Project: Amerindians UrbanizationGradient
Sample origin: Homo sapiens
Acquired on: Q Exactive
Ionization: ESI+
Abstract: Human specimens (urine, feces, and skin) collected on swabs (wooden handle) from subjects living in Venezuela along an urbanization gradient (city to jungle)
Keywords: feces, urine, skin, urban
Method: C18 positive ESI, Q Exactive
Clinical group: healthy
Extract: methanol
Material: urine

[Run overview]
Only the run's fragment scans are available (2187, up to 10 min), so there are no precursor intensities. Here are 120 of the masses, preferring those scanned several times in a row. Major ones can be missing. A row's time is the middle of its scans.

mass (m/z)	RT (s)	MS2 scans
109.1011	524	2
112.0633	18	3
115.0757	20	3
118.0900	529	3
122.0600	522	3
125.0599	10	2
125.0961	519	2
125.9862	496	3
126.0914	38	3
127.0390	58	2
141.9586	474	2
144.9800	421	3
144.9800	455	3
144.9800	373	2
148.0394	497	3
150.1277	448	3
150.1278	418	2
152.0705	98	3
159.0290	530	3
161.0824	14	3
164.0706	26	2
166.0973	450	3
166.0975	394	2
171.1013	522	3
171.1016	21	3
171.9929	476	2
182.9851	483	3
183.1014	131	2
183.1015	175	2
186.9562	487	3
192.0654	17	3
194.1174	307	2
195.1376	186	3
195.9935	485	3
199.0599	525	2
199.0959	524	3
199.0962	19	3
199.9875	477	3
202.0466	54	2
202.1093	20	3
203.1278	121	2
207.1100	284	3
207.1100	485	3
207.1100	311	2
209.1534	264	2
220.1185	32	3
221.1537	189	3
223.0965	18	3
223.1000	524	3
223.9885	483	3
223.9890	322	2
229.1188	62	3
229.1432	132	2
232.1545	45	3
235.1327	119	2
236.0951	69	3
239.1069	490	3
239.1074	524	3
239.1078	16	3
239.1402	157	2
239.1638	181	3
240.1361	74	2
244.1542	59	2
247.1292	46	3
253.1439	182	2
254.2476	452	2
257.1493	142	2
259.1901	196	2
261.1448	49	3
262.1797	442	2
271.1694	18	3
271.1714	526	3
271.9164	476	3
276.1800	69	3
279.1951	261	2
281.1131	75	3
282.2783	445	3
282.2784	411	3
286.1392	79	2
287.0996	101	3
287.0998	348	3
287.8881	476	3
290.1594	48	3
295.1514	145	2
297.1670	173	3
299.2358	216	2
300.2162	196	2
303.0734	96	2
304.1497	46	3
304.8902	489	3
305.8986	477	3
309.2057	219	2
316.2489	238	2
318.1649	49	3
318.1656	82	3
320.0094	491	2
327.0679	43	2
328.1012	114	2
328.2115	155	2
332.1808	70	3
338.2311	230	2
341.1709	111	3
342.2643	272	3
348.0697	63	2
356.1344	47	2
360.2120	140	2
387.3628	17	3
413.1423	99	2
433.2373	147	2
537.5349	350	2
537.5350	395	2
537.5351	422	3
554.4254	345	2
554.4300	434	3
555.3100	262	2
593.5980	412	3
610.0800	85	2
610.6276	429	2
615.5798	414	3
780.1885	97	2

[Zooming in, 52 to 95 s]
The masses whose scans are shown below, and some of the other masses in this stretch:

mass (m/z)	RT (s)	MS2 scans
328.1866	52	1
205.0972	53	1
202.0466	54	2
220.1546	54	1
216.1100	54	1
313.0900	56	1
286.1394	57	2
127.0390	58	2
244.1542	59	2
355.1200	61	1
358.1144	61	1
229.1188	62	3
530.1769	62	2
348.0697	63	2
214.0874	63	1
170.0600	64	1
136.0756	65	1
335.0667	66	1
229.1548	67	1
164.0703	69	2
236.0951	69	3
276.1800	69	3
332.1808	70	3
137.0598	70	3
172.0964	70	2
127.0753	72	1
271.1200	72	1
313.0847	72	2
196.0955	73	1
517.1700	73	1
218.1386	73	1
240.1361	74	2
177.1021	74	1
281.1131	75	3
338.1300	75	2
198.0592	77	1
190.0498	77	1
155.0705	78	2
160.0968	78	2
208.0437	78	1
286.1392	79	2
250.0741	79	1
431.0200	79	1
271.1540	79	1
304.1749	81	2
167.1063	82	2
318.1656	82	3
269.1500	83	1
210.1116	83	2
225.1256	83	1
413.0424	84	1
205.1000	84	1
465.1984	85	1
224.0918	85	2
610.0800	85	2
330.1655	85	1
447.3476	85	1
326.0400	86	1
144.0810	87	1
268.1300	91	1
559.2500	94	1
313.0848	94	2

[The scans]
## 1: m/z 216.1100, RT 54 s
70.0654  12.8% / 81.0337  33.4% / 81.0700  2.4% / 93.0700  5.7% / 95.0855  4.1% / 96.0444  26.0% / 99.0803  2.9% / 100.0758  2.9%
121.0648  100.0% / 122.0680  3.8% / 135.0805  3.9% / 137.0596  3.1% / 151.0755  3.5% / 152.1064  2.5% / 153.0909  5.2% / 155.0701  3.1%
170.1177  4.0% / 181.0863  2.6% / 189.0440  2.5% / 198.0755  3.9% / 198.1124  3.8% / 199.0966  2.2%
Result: By mass alone: 93.0700 C7H9+, 81.0337 C5H5O+, 70.0654 C4H8N+. Formula: undetermined. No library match.

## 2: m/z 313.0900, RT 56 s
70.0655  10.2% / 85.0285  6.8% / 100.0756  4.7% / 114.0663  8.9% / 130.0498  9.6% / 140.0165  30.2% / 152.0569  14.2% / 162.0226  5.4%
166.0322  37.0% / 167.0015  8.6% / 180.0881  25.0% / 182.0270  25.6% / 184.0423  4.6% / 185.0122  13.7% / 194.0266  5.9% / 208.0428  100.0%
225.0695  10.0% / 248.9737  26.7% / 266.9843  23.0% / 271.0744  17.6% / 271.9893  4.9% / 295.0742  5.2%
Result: By mass alone: 130.0498 C5H8NO3+, 85.0285 C4H5O2+, 70.0655 C4H8N+. Formula: undetermined. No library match.

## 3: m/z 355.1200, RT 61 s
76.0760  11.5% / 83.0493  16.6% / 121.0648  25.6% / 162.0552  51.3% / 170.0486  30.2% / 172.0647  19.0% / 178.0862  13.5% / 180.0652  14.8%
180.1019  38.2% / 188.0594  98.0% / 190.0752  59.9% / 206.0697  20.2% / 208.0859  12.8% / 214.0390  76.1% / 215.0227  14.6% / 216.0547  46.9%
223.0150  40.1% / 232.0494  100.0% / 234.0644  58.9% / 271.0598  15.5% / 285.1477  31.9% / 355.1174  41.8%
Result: By mass alone: 121.0648 C8H9O+, 83.0493 C5H7O+, 76.0760 C3H10NO+. Formula: undetermined. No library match.

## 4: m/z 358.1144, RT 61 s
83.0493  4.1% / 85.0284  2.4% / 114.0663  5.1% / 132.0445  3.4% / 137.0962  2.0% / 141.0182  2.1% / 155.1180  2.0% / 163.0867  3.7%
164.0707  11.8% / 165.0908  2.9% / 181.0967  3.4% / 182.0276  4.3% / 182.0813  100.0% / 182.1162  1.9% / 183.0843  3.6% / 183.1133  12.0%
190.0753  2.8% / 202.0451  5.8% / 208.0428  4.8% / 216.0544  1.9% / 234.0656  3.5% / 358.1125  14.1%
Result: Precursor loses C6H8O6 to 182.0813. By mass alone: 114.0663 C4H8N3O+. Ranked ion formulas (unconfirmed): C16H16N5O5+ 0.26. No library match.

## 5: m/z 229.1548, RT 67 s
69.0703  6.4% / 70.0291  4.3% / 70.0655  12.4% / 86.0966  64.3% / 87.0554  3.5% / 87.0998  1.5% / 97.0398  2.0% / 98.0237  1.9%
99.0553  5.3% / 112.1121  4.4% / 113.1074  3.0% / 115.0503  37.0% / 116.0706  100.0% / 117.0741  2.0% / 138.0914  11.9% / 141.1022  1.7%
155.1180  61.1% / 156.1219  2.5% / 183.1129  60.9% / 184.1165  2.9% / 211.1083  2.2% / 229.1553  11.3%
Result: C11H21N2O3+; most likely C11H20N2O3 as [M+H]+. No structure assigned. Likely class: Carboxylic acids and derivatives.
Annotated peaks: 69.0703 C5H9+; 70.0291 C3H4NO+; 70.0655 C4H8N+; 86.0966 C5H12N+; 99.0553 C4H7N2O+; 112.1121 C7H14N+; 115.0503 C4H7N2O2+; 116.0706 C5H10NO2+; 138.0914 C8H12NO+; 155.1180 C8H15N2O+; 183.1129 C9H15N2O2+; 229.1553 precursor

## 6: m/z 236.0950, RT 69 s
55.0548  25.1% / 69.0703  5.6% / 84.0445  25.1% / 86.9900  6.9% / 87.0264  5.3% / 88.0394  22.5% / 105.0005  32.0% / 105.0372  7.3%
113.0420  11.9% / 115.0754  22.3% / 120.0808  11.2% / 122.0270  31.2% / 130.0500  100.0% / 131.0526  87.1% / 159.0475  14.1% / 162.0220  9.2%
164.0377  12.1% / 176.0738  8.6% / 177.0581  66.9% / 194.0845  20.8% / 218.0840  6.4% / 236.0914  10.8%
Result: C9H18NO4S+; most likely C9H17NO4S as [M+H]+. No structure assigned.
Annotated peaks: 55.0548 C4H7+; 69.0703 C5H9+; 84.0445 C4H6NO+; 86.9900 C3H3OS+; 87.0264 C4H7S+; 88.0394 C3H6NO2+; 105.0005 C3H5O2S+; 105.0372 C4H9OS+; 113.0420 C6H9S+; 115.0754 C6H11O2+; 120.0808 C8H10N+; 122.0270 C3H8NO2S+; 130.0500 C5H8NO3+; 131.0526 C6H11OS+; 159.0475 C7H11O2S+; 162.0220 C5H8NO3S+; 164.0377 C5H10NO3S+; 176.0738 C7H14NO2S+; 177.0581 C7H13O3S+; 194.0845 C7H16NO3S+; 218.0840 C9H16NO3S+
Structure candidates for C9H17NO4S [M+H]+, most likely first: 0.12 2-acetamido-3-(4-hydroxybutan-2-ylsulfanyl)propanoic acid, CC(=O)NC(CSC(C)CCO)C(=O)O; 0.05 CC(=O)NC(CSCC(C)CO)C(=O)O; 0.83 not listed

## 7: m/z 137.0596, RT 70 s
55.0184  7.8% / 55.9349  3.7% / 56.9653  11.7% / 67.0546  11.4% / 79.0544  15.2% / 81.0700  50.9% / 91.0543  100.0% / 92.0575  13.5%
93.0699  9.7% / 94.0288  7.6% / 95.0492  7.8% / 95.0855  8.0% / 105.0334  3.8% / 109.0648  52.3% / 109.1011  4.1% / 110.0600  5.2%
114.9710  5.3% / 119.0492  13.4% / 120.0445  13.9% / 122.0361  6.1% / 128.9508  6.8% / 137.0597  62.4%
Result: Composition C8H9O2+; not identified further.
Annotated peaks: 55.0184 C3H3O+; 67.0546 C5H7+; 79.0544 C6H7+; 81.0700 C6H9+; 91.0543 C7H7+; 93.0699 C7H9+; 95.0492 C6H7O+; 109.0648 C7H9O+; 119.0492 C8H7O+; 137.0597 precursor

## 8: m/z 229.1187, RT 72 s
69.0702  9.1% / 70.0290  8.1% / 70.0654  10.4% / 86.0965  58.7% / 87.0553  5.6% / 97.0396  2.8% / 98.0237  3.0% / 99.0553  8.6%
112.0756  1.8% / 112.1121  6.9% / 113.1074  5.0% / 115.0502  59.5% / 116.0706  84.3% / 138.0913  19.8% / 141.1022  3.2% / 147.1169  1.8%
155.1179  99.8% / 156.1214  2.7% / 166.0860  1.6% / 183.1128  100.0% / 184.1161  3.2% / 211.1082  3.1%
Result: Composition C10H17N2O4+; not identified further. Likely class: Carboxylic acids and derivatives.
Annotated peaks: 69.0702 C5H9+; 70.0290 C3H4NO+; 70.0654 C4H8N+; 86.0965 C5H12N+; 87.0553 C3H7N2O+; 99.0553 C4H7N2O+; 112.1121 C7H14N+; 113.1074 C6H13N2+; 115.0502 C4H7N2O2+; 116.0706 C5H10NO2+; 138.0913 C8H12NO+; 155.1179 C8H15N2O+; 183.1128 C9H15N2O2+

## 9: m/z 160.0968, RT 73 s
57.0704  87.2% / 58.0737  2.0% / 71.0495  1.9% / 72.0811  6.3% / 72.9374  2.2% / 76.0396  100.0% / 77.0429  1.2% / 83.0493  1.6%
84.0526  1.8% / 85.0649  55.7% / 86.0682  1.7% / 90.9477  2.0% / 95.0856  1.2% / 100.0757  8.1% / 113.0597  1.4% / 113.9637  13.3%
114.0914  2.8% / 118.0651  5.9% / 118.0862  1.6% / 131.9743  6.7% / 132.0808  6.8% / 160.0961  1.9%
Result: C7H14NO3+; most likely C7H13NO3 as [M+H]+. No structure assigned.
Annotated peaks: 57.0704 C4H9+; 72.0811 C4H10N+; 76.0396 C2H6NO2+; 85.0649 C5H9O+; 100.0757 C5H10NO+; 160.0961 precursor
Structure candidates for C7H13NO3 [M+H]+, most likely first: 0.18 Gly-C5:0, CCCCC(=O)NCC(=O)O; 0.08 Isovalerylglycine, CC(C)CC(=O)NCC(=O)O; 0.74 not listed

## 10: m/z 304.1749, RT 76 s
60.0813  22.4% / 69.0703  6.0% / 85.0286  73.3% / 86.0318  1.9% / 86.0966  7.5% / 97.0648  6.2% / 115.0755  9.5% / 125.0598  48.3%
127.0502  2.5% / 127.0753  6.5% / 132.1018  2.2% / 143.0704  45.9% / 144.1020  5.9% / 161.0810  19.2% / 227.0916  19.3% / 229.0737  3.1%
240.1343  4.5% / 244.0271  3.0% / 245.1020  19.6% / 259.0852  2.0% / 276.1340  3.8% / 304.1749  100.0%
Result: Lipid: CAR 7:1;O2 (C14H25NO6, [M+H]+).
Annotated peaks: 60.0813 C3H10N+; 69.0703 C5H9+; 85.0286 C4H5O2+; 86.0966 C5H12N+; 97.0648 C6H9O+; 115.0755 C6H11O2+; 125.0598 C7H9O2+; 127.0753 C7H11O2+; 143.0704 C7H11O3+; 144.1020 C7H14NO2+; 161.0810 C7H13O4+; 227.0916 C11H15O5+; 245.1020 C11H17O6+; 304.1749 precursor

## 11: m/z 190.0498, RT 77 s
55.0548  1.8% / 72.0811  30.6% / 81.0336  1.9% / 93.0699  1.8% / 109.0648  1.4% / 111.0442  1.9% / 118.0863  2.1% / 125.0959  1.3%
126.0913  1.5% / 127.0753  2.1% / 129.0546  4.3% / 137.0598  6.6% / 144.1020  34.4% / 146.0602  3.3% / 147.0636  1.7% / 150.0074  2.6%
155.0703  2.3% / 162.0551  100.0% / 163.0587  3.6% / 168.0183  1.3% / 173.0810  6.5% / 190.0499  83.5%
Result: C10H8NO3+; most likely C10H7NO3 as [M+H]+. No structure assigned.
Annotated peaks: 162.0551 C9H8NO2+; 190.0499 precursor

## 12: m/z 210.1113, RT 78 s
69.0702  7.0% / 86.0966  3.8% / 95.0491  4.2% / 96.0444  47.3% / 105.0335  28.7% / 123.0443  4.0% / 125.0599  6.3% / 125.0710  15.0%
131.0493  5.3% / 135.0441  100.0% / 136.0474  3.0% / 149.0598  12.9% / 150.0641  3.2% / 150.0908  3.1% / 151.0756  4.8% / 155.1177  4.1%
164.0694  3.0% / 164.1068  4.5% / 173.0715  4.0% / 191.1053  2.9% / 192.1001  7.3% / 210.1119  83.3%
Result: Composition C11H16NO3+; not identified further.
Annotated peaks: 69.0702 C5H9+; 95.0491 C6H7O+; 96.0444 C5H6NO+; 105.0335 C7H5O+; 125.0599 C7H9O2+; 131.0493 C9H7O+; 135.0441 C8H7O2+; 149.0598 C9H9O2+; 151.0756 C9H11O2+; 164.1068 C10H14NO+; 210.1119 precursor

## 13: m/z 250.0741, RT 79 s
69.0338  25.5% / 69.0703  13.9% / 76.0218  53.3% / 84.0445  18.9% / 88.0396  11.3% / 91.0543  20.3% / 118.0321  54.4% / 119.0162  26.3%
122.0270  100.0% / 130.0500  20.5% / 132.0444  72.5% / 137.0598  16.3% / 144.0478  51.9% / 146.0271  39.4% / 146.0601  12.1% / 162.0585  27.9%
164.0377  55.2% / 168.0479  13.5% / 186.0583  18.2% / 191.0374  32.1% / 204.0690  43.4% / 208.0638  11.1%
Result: C9H16NO5S+; most likely C9H15NO5S as [M+H]+. No structure assigned.
Annotated peaks: 69.0338 C4H5O+; 69.0703 C5H9+; 76.0218 C2H6NS+; 84.0445 C4H6NO+; 88.0396 C3H6NO2+; 91.0543 C7H7+; 118.0321 C4H8NOS+; 119.0162 C4H7O2S+; 122.0270 C3H8NO2S+; 130.0500 C5H8NO3+; 132.0444 C8H6NO+; 137.0598 C8H9O2+; 144.0478 C6H10NOS+; 146.0271 C5H8NO2S+; 146.0601 C9H8NO+; 162.0585 C6H12NO2S+; 164.0377 C5H10NO3S+; 168.0479 C8H10NOS+; 186.0583 C8H12NO2S+; 191.0374 C7H11O4S+; 204.0690 C8H14NO3S+; 208.0638 C7H14NO4S+
Structure candidates for C9H15NO5S [M+H]+, most likely first: 0.35 3-[(2R)-2-acetamido-2-carboxyethyl]sulfanylbutanoic acid, CC(=O)NC(CSC(C)CC(=O)O)C(=O)O; 0.11 CC(=O)NC(CSCC(C)C(=O)O)C(=O)O; 0.54 not listed

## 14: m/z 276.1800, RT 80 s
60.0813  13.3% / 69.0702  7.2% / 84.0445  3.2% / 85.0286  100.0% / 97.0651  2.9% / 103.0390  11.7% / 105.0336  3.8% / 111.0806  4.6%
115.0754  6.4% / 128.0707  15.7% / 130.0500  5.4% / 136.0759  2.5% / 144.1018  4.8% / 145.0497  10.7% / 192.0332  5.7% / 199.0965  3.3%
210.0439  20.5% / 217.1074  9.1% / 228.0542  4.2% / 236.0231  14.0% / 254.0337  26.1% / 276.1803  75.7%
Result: CAR 6:0;O, C13H25NO5, [M+H]+; acylcarnitine by its class-specific fragments.
Annotated peaks: 60.0813 C3H10N+; 69.0702 C5H9+; 85.0286 C4H5O2+; 103.0390 C4H7O3+; 111.0806 C7H11O+; 115.0754 C6H11O2+; 128.0707 C6H10NO2+; 130.0500 C5H8NO3+; 144.1018 C7H14NO2+; 145.0497 C6H9O4+; 217.1074 C10H17O5+; 276.1803 precursor

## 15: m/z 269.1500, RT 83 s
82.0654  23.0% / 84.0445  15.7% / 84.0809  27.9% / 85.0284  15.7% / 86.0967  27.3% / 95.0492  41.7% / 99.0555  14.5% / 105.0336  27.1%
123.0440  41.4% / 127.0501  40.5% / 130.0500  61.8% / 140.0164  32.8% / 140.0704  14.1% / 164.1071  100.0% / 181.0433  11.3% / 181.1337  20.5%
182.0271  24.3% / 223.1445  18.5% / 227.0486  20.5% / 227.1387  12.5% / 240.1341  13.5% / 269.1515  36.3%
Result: C13H21N2O4+; most likely C13H20N2O4 as [M+H]+. No structure assigned.
Annotated peaks: 82.0654 C5H8N+; 84.0445 C4H6NO+; 84.0809 C5H10N+; 85.0284 C4H5O2+; 86.0967 C5H12N+; 95.0492 C6H7O+; 99.0555 C4H7N2O+; 105.0336 C7H5O+; 123.0440 C7H7O2+; 127.0501 C5H7N2O2+; 130.0500 C5H8NO3+; 140.0704 C7H10NO2+; 164.1071 C10H14NO+; 181.1337 C10H17N2O+; 223.1445 C12H19N2O2+; 227.1387 C11H19N2O3+; 269.1515 precursor

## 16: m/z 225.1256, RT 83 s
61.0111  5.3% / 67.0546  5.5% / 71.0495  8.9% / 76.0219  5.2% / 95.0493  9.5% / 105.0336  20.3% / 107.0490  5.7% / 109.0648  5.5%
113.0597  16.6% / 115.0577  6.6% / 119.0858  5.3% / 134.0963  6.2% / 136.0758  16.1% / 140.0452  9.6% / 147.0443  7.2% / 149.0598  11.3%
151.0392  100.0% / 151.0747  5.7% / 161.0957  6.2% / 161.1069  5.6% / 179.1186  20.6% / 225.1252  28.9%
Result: By mass alone: 119.0858 C9H11+, 95.0493 C6H7O+, 71.0495 C4H7O+, 67.0546 C5H7+. Formula: undetermined. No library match.

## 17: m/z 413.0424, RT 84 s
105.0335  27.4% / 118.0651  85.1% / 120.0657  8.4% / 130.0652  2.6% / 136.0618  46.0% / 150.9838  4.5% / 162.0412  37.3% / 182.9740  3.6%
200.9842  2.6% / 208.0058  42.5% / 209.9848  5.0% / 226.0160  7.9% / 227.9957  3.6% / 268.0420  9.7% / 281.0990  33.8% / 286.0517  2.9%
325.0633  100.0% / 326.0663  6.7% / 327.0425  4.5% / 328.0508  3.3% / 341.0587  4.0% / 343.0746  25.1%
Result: By mass alone: 120.0657 C4H10NO3+, 118.0651 C8H8N+. Formula: undetermined. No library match.

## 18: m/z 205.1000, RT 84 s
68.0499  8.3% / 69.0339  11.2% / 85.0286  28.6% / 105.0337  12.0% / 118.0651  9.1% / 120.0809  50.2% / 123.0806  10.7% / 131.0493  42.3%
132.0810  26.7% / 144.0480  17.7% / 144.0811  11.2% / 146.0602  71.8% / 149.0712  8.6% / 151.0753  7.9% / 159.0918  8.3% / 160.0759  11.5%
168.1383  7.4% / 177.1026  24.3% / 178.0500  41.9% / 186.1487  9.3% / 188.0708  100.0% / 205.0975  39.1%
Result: C11H13N2O2+; most likely C11H12N2O2 as [M+H]+. No structure assigned.
Annotated peaks: 68.0499 C4H6N+; 69.0339 C4H5O+; 85.0286 C4H5O2+; 105.0337 C7H5O+; 118.0651 C8H8N+; 120.0809 C8H10N+; 123.0806 C8H11O+; 131.0493 C9H7O+; 132.0810 C9H10N+; 144.0811 C10H10N+; 146.0602 C9H8NO+; 149.0712 C8H9N2O+; 151.0753 C9H11O2+; 159.0918 C10H11N2+; 160.0759 C10H10NO+; 177.1026 C10H13N2O+; 188.0708 C11H10NO2+; 205.0975 precursor

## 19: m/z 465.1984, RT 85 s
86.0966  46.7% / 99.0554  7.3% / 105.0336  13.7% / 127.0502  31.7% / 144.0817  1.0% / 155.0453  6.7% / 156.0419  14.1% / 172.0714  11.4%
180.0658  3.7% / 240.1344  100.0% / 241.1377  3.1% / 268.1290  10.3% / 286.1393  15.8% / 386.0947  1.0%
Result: By mass alone: 172.0714 C6H10N3O3+, 155.0453 C6H7N2O3+, 127.0502 C5H7N2O2+, 99.0554 C4H7N2O+, 86.0966 C5H12N+. Ranked ion formulas (unconfirmed): C21H29N4O8+ 0.24. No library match.

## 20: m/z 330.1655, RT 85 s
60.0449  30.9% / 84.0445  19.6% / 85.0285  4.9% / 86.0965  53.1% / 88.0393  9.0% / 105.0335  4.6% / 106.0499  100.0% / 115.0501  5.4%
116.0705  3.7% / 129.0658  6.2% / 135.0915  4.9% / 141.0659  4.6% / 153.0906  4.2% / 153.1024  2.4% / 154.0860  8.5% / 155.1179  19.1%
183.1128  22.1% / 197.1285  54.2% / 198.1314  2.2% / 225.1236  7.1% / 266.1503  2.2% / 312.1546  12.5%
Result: Composition C14H24N3O6+; not identified further. Likely class: Carboxylic acids and derivatives.
Annotated peaks: 60.0449 C2H6NO+; 84.0445 C4H6NO+; 85.0285 C4H5O2+; 86.0965 C5H12N+; 88.0393 C3H6NO2+; 105.0335 C7H5O+; 106.0499 C3H8NO3+; 115.0501 C4H7N2O2+; 129.0658 C5H9N2O2+; 135.0915 C8H11N2+; 141.0659 C6H9N2O2+; 153.0906 C9H13O2+; 154.0860 C8H12NO2+; 155.1179 C8H15N2O+; 183.1128 C9H15N2O2+; 197.1285 C10H17N2O2+; 225.1236 C11H17N2O3+; 312.1546 C14H22N3O5+
Structure candidates, most likely first: 0.12 Glu-Leu-Ser, CC(C)CC(NC(=O)C(N)CCC(=O)O)C(=O)NC(CO)C(=O)O as [M+H-H2O]+; 0.07 CC(C)CC(NC(=O)C1CCC(=O)N1)C(=O)NC(CO)C(=O)O as [M+H]+ (in silico); 0.04 Glu-Ile-Ser, CCC(C)C(NC(=O)C(N)CCC(=O)O)C(=O)NC(CO)C(=O)O as [M+H-H2O]+; 0.77 not listed

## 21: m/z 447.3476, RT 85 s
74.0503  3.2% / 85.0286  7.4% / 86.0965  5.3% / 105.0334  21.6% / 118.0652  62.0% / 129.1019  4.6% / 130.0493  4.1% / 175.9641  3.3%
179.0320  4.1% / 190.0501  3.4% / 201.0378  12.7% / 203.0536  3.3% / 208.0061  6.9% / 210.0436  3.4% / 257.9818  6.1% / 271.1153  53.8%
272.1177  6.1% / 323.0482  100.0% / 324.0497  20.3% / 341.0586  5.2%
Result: By mass alone: 118.0652 C8H8N+, 86.0965 C5H12N+, 85.0286 C4H5O2+. Formula: undetermined. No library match.

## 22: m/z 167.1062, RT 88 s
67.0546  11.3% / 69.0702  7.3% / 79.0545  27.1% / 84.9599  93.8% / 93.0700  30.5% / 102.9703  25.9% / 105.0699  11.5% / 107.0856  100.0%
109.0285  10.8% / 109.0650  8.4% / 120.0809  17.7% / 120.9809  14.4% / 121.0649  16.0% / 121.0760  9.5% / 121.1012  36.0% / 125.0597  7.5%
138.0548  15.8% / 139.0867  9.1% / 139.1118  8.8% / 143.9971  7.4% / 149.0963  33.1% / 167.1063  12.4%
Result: Precursor loses H2O to 149.0963, CH2O2 to 121.1012, C2H6O to 121.0649, C2H4O2 to 107.0856. By mass alone: 149.0963 C10H13O+, 139.0867 C7H11N2O+, 121.1012 C9H13+, 121.0760 C7H9N2+, 121.0649 C8H9O+, 120.0809 C8H10N+, 109.0650 C7H9O+, 109.0285 C6H5O2+, 107.0856 C8H11+, 105.0699 C8H9+, 93.0700 C7H9+, 79.0545 C6H7+, 69.0702 C5H9+, 67.0546 C5H7+. Formula: undetermined. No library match.

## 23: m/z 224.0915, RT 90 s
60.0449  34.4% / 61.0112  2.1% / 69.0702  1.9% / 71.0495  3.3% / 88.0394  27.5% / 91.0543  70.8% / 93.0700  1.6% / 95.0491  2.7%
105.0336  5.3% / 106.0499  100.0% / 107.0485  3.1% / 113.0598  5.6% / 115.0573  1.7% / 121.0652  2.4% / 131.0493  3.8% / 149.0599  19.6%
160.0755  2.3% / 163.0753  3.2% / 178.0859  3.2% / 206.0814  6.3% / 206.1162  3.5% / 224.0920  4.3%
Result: C11H14NO4+; most likely C11H13NO4 as [M+H]+. No structure assigned.
Annotated peaks: 60.0449 C2H6NO+; 88.0394 C3H6NO2+; 91.0543 C7H7+; 105.0336 C7H5O+; 106.0499 C3H8NO3+; 113.0598 C6H9O2+; 149.0599 C9H9O2+; 206.0814 C11H12NO3+; 224.0920 precursor
Structure candidates for C11H13NO4 [M+H]+, most likely first: 0.22 phenylacetylserine, O=C(Cc1ccccc1)NC(CO)C(=O)O; 0.78 not listed

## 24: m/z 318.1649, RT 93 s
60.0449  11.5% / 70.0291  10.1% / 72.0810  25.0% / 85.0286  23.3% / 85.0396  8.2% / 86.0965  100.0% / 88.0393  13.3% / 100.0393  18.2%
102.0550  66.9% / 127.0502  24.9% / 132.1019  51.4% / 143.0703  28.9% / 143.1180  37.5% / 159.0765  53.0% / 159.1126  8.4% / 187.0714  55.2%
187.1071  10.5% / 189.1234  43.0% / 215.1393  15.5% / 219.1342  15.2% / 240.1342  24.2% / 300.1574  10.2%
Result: C13H24N3O6+; most likely C13H23N3O6 as [M+H]+. No structure assigned.
Annotated peaks: 60.0449 C2H6NO+; 70.0291 C3H4NO+; 72.0810 C4H10N+; 85.0286 C4H5O2+; 85.0396 C3H5N2O+; 86.0965 C5H12N+; 88.0393 C3H6NO2+; 100.0393 C4H6NO2+; 102.0550 C4H8NO2+; 127.0502 C5H7N2O2+; 132.1019 C6H14NO2+; 143.0703 C7H11O3+; 143.1180 C7H15N2O+; 159.0765 C6H11N2O3+; 159.1126 C7H15N2O2+; 187.0714 C7H11N2O4+; 187.1071 C8H15N2O3+; 189.1234 C8H17N2O3+; 215.1393 C10H19N2O3+; 219.1342 C9H19N2O4+; 240.1342 C11H18N3O3+

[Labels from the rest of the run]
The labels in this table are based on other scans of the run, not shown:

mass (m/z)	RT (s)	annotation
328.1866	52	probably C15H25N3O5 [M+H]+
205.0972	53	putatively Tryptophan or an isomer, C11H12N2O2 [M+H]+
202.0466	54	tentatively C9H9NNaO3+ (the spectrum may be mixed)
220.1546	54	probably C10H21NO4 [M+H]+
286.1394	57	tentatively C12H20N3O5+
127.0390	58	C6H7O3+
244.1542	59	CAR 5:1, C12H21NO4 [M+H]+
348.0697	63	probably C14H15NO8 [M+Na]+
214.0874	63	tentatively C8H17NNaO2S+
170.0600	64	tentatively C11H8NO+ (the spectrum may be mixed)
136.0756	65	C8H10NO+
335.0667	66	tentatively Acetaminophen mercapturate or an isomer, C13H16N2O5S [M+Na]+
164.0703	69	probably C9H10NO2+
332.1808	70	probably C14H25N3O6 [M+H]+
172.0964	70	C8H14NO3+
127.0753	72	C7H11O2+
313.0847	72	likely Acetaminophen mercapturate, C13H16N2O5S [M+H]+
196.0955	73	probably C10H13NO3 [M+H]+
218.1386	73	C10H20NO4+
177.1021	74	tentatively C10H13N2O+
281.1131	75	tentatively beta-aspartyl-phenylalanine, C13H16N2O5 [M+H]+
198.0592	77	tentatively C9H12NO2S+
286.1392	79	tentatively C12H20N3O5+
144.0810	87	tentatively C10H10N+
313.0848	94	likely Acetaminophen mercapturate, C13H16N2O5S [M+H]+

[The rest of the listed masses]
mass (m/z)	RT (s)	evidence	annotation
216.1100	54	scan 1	not assigned
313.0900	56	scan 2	not assigned
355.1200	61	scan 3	not assigned
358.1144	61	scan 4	not assigned
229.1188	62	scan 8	C10H17N2O4+
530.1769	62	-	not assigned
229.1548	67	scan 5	probably C11H20N2O3 [M+H]+
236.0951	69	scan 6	probably C9H17NO4S [M+H]+
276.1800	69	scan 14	CAR 6:0;O, C13H25NO5 [M+H]+
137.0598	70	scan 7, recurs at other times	C8H9O2+ (perhaps background, or a peak's tail)
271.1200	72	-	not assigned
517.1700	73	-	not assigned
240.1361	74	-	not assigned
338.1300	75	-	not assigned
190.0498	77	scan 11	probably C10H7NO3 [M+H]+
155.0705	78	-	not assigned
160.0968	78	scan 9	probably C7H13NO3 [M+H]+
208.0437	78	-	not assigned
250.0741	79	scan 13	probably C9H15NO5S [M+H]+
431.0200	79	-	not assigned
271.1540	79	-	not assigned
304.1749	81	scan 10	CAR 7:1;O2, C14H25NO6 [M+H]+
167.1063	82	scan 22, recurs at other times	not assigned (perhaps background, or a peak's tail)
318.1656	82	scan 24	probably C13H23N3O6 [M+H]+
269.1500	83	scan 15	probably C13H20N2O4 [M+H]+
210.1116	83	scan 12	C11H16NO3+
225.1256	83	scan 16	not assigned
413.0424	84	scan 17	not assigned
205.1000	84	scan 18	probably C11H12N2O2 [M+H]+
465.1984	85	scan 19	not assigned
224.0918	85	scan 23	probably C11H13NO4 [M+H]+
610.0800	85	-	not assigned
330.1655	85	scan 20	C14H24N3O6+
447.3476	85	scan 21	not assigned
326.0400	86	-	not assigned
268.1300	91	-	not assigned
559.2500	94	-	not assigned